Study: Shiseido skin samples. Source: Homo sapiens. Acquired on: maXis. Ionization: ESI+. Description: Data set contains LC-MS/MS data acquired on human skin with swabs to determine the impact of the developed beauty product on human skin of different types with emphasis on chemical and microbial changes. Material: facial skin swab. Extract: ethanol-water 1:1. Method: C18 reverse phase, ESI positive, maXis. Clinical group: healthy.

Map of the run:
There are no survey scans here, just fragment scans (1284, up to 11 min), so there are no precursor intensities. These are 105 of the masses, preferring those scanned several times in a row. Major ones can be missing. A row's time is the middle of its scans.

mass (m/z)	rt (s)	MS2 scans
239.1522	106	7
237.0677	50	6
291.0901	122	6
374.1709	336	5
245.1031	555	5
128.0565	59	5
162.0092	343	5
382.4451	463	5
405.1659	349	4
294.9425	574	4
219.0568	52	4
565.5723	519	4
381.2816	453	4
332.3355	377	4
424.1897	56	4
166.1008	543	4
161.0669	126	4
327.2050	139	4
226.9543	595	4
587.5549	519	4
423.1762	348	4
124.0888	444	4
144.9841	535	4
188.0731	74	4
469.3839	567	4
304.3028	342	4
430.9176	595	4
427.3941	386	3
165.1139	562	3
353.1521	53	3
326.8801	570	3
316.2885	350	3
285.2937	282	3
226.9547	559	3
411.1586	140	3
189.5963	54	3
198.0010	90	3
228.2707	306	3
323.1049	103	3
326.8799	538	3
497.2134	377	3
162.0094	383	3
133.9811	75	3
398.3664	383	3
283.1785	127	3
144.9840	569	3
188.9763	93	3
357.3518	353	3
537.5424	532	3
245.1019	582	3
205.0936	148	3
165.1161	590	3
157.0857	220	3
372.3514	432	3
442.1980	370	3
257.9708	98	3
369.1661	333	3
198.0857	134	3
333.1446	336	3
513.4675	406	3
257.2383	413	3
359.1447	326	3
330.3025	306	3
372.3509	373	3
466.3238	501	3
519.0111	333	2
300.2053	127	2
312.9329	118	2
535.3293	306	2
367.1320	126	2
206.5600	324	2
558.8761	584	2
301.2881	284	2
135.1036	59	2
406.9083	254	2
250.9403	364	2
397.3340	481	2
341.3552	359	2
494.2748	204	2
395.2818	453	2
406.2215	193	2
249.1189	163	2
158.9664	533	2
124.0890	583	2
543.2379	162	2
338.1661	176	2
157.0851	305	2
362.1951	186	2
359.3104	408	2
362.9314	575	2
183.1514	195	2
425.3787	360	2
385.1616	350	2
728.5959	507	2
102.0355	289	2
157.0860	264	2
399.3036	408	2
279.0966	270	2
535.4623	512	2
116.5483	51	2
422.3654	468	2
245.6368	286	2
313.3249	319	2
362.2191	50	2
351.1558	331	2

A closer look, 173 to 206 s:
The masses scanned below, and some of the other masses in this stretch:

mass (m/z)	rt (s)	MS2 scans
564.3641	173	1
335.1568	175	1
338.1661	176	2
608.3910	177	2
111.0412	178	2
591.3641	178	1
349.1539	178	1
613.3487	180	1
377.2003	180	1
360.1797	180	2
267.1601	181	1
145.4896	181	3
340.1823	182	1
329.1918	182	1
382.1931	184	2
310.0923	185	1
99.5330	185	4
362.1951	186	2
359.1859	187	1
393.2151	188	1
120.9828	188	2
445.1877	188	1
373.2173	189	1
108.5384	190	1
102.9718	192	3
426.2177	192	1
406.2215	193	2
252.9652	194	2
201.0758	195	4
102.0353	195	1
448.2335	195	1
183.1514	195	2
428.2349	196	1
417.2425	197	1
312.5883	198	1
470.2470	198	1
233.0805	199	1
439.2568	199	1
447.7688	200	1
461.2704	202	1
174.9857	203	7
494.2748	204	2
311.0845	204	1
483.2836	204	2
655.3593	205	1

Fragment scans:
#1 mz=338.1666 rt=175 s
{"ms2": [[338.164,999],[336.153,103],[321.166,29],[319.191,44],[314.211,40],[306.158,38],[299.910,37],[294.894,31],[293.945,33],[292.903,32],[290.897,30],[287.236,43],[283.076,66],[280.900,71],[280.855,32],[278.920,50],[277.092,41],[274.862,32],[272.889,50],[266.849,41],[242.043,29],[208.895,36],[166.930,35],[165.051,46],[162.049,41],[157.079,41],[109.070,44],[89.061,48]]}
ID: Not annotated.

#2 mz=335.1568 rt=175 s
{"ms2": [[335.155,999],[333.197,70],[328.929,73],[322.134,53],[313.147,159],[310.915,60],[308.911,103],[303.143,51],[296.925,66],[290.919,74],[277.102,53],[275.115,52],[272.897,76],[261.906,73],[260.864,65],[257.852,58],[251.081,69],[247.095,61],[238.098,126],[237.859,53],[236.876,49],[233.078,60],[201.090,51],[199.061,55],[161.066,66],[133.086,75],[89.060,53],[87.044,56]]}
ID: Not annotated.

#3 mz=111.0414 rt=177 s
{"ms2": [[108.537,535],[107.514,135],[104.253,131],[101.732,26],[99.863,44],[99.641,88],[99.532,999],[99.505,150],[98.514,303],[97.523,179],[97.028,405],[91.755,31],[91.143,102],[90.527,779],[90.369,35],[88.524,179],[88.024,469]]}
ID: Best ion formula, uncertain: C4H8NaO2+. Much of the strong signal is not assigned to this ion.

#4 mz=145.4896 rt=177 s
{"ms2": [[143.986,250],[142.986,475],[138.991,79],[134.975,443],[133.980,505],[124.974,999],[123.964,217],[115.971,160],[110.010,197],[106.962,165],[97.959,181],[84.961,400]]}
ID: Likely inorganic or metal-containing ion. Confidence 0.80.

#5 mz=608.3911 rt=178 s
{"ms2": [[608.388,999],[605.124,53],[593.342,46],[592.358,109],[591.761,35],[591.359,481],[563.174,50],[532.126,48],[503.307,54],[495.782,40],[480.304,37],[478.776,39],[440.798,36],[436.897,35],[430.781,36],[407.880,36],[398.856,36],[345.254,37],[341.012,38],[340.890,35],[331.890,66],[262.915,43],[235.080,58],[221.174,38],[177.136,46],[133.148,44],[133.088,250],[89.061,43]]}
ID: Best ion formula, uncertain: C26H58NO14+. This scan alone may not settle the call. Confidence 0.80.

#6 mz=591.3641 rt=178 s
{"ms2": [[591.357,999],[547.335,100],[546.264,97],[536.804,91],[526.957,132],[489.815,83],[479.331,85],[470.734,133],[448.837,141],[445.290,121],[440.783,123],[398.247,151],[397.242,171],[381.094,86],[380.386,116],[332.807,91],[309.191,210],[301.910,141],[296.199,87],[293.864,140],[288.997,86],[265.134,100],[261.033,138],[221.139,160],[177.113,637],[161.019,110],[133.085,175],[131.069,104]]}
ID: Peaks explained: 397.242 C18H37O9+, 309.191 C14H29O7+, 177.113 C8H17O4+, 133.085 C6H13O3+. [M+H]+ of C26H54O14; a weak lead is HO-PEG13-OH, OCCOCCOCCOCCOCCOCCOCCOCCOCCOCCOCCOCCOCCO or something close to it.

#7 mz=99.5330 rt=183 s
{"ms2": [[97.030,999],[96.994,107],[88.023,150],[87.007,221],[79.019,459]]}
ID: Unassigned.

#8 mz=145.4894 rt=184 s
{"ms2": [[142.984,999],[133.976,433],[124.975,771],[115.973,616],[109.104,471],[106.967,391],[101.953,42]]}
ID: Likely inorganic or metal-containing ion. Confidence 0.80.

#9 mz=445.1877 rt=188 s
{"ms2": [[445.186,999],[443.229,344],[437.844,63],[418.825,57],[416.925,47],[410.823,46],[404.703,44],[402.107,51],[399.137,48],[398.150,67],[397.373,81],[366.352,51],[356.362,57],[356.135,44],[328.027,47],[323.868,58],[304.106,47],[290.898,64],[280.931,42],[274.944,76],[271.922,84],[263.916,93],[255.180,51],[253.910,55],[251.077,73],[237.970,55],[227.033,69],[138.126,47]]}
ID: Best ion formula, uncertain: C22H30NaO8+. Another ion of the same compound would help confirm this.

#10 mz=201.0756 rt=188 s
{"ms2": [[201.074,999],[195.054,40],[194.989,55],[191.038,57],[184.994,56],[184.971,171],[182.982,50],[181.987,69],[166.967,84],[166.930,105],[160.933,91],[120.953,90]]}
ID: Likely inorganic or metal-containing ion. This scan alone may not settle the call. Confidence 0.77.

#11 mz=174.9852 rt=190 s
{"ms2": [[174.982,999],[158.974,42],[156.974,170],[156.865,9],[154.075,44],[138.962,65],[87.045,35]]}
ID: Likely inorganic or metal-containing ion. Confidence 0.80.

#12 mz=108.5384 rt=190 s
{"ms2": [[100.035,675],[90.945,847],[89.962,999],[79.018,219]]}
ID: Likely inorganic or metal-containing ion. This scan alone may not settle the call. Confidence 0.78.

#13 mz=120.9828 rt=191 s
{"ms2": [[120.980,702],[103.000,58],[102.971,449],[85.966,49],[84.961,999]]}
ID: Likely inorganic or metal-containing ion. This scan alone may not settle the call. Confidence 0.76.

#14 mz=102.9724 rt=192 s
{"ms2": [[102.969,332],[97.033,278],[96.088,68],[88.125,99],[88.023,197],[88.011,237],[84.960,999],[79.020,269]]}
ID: Likely inorganic or metal-containing ion. This scan alone may not settle the call. Confidence 0.63.

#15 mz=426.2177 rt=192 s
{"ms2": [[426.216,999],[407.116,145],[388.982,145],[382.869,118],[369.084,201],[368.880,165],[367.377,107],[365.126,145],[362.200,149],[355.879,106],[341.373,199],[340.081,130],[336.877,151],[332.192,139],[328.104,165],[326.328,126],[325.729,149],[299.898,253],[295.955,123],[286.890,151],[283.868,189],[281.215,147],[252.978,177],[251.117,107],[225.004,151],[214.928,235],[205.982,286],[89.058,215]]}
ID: Losses from the precursor: CH2O2 + H2O to 362.200.

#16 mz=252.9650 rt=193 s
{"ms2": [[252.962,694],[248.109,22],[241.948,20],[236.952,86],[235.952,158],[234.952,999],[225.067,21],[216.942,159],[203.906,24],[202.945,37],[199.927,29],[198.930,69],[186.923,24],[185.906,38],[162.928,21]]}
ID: Likely inorganic or metal-containing ion. Confidence 0.80.

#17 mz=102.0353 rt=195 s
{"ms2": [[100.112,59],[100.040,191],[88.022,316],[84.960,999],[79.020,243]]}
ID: Unassigned.

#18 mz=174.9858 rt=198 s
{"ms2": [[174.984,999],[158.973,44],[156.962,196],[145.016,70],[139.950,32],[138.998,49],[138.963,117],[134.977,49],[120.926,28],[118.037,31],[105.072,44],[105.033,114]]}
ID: Likely inorganic or metal-containing ion. This scan alone may not settle the call. Confidence 0.67.

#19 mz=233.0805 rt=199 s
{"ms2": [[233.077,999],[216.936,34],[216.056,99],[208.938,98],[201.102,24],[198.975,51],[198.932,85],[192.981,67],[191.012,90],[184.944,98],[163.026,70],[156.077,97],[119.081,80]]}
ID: Best ion formula, uncertain: C11H14NaO4+. Another ion of the same compound would help confirm this.

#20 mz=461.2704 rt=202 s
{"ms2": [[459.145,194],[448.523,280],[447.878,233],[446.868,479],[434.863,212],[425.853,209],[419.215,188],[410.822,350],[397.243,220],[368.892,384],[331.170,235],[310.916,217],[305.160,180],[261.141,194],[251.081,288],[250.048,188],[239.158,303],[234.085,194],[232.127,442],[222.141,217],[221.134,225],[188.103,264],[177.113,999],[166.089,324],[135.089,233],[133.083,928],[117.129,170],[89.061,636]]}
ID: No annotation.

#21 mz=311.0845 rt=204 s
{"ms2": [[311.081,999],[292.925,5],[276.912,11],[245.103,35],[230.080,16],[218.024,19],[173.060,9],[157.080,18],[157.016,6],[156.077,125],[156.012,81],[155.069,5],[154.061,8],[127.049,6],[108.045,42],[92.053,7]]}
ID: [M+H]+ of C12H14N4O4S, probably Sulfadimethoxine, COc1cc(NS(=O)(=O)c2ccc(N)cc2)nc(OC)n1. Confidence 0.79.
Ranked candidates for C12H14N4O4S [M+H]+: Sulfadimethoxine, COc1cc(NS(=O)(=O)c2ccc(N)cc2)nc(OC)n1 79% | sulphamoprine, COc1cc(OC)nc(NS(=O)(=O)c2ccc(N)cc2)n1 9% | Sulfadoxine, COc1ncnc(NS(=O)(=O)c2ccc(N)cc2)c1OC 5% | none of these 7%

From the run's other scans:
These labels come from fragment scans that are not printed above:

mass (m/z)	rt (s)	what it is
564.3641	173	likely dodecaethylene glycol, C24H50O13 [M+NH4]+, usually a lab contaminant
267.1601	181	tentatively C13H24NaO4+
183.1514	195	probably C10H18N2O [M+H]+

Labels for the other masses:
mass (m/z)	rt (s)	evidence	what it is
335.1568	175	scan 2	not assigned
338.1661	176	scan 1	not assigned
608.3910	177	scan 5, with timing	probably [M+NH4]+ of the molecule that gives 591.3641 (tentatively HO-PEG13-OH or an isomer), usually a lab contaminant
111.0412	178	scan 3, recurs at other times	tentatively C4H8NaO2+ (the spectrum may be mixed) (perhaps background, or a peak's tail)
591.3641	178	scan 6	tentatively HO-PEG13-OH or an isomer, C26H54O14 [M+H]+, usually a lab contaminant
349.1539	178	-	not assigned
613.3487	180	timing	probably [M+Na]+ of the molecule that gives 591.3641 (tentatively HO-PEG13-OH or an isomer), usually a lab contaminant
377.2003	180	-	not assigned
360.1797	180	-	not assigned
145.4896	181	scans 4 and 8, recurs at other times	probably an inorganic or metal-containing ion (perhaps background, or a peak's tail)
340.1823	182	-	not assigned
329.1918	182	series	probably an ethoxylated polymer, in a series with steps of C2H4O
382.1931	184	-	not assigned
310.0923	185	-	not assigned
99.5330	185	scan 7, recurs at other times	not assigned (perhaps background, or a peak's tail)
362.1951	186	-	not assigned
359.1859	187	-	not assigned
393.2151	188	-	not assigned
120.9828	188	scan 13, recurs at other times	probably an inorganic or metal-containing ion (perhaps background, or a peak's tail)
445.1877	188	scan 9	tentatively C22H30NaO8+
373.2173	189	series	probably an ethoxylated polymer, in a series with steps of C2H4O
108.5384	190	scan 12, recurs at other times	probably an inorganic or metal-containing ion (perhaps background, or a peak's tail)
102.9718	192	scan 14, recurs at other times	probably an inorganic or metal-containing ion (perhaps background, or a peak's tail)
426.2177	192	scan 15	not assigned
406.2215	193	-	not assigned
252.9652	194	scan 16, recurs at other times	probably an inorganic or metal-containing ion (perhaps background, or a peak's tail)
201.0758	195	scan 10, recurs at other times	probably an inorganic or metal-containing ion (perhaps background, or a peak's tail)
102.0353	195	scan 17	not assigned
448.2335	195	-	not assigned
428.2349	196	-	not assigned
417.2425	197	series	probably an ethoxylated polymer, in a series with steps of C2H4O
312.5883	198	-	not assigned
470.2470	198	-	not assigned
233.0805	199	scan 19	tentatively C11H14NaO4+
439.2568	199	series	probably an ethoxylated polymer, in a series with steps of C2H4O
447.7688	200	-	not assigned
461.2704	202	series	probably an ethoxylated polymer, in a series with steps of C2H4O
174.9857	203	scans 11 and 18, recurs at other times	probably an inorganic or metal-containing ion (perhaps background, or a peak's tail)
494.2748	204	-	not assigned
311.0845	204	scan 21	likely Sulfadimethoxine, C12H14N4O4S [M+H]+, often an added standard
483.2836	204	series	probably an ethoxylated polymer, in a series with steps of C2H4O
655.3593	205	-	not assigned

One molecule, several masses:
- At 178 s, 3 masses probably come from one molecule, tentatively HO-PEG13-OH or an isomer (C26H54O14), usually a lab contaminant: 591.3641 [M+H]+, 613.3487 [M+Na]+ and 608.3910 [M+NH4]+.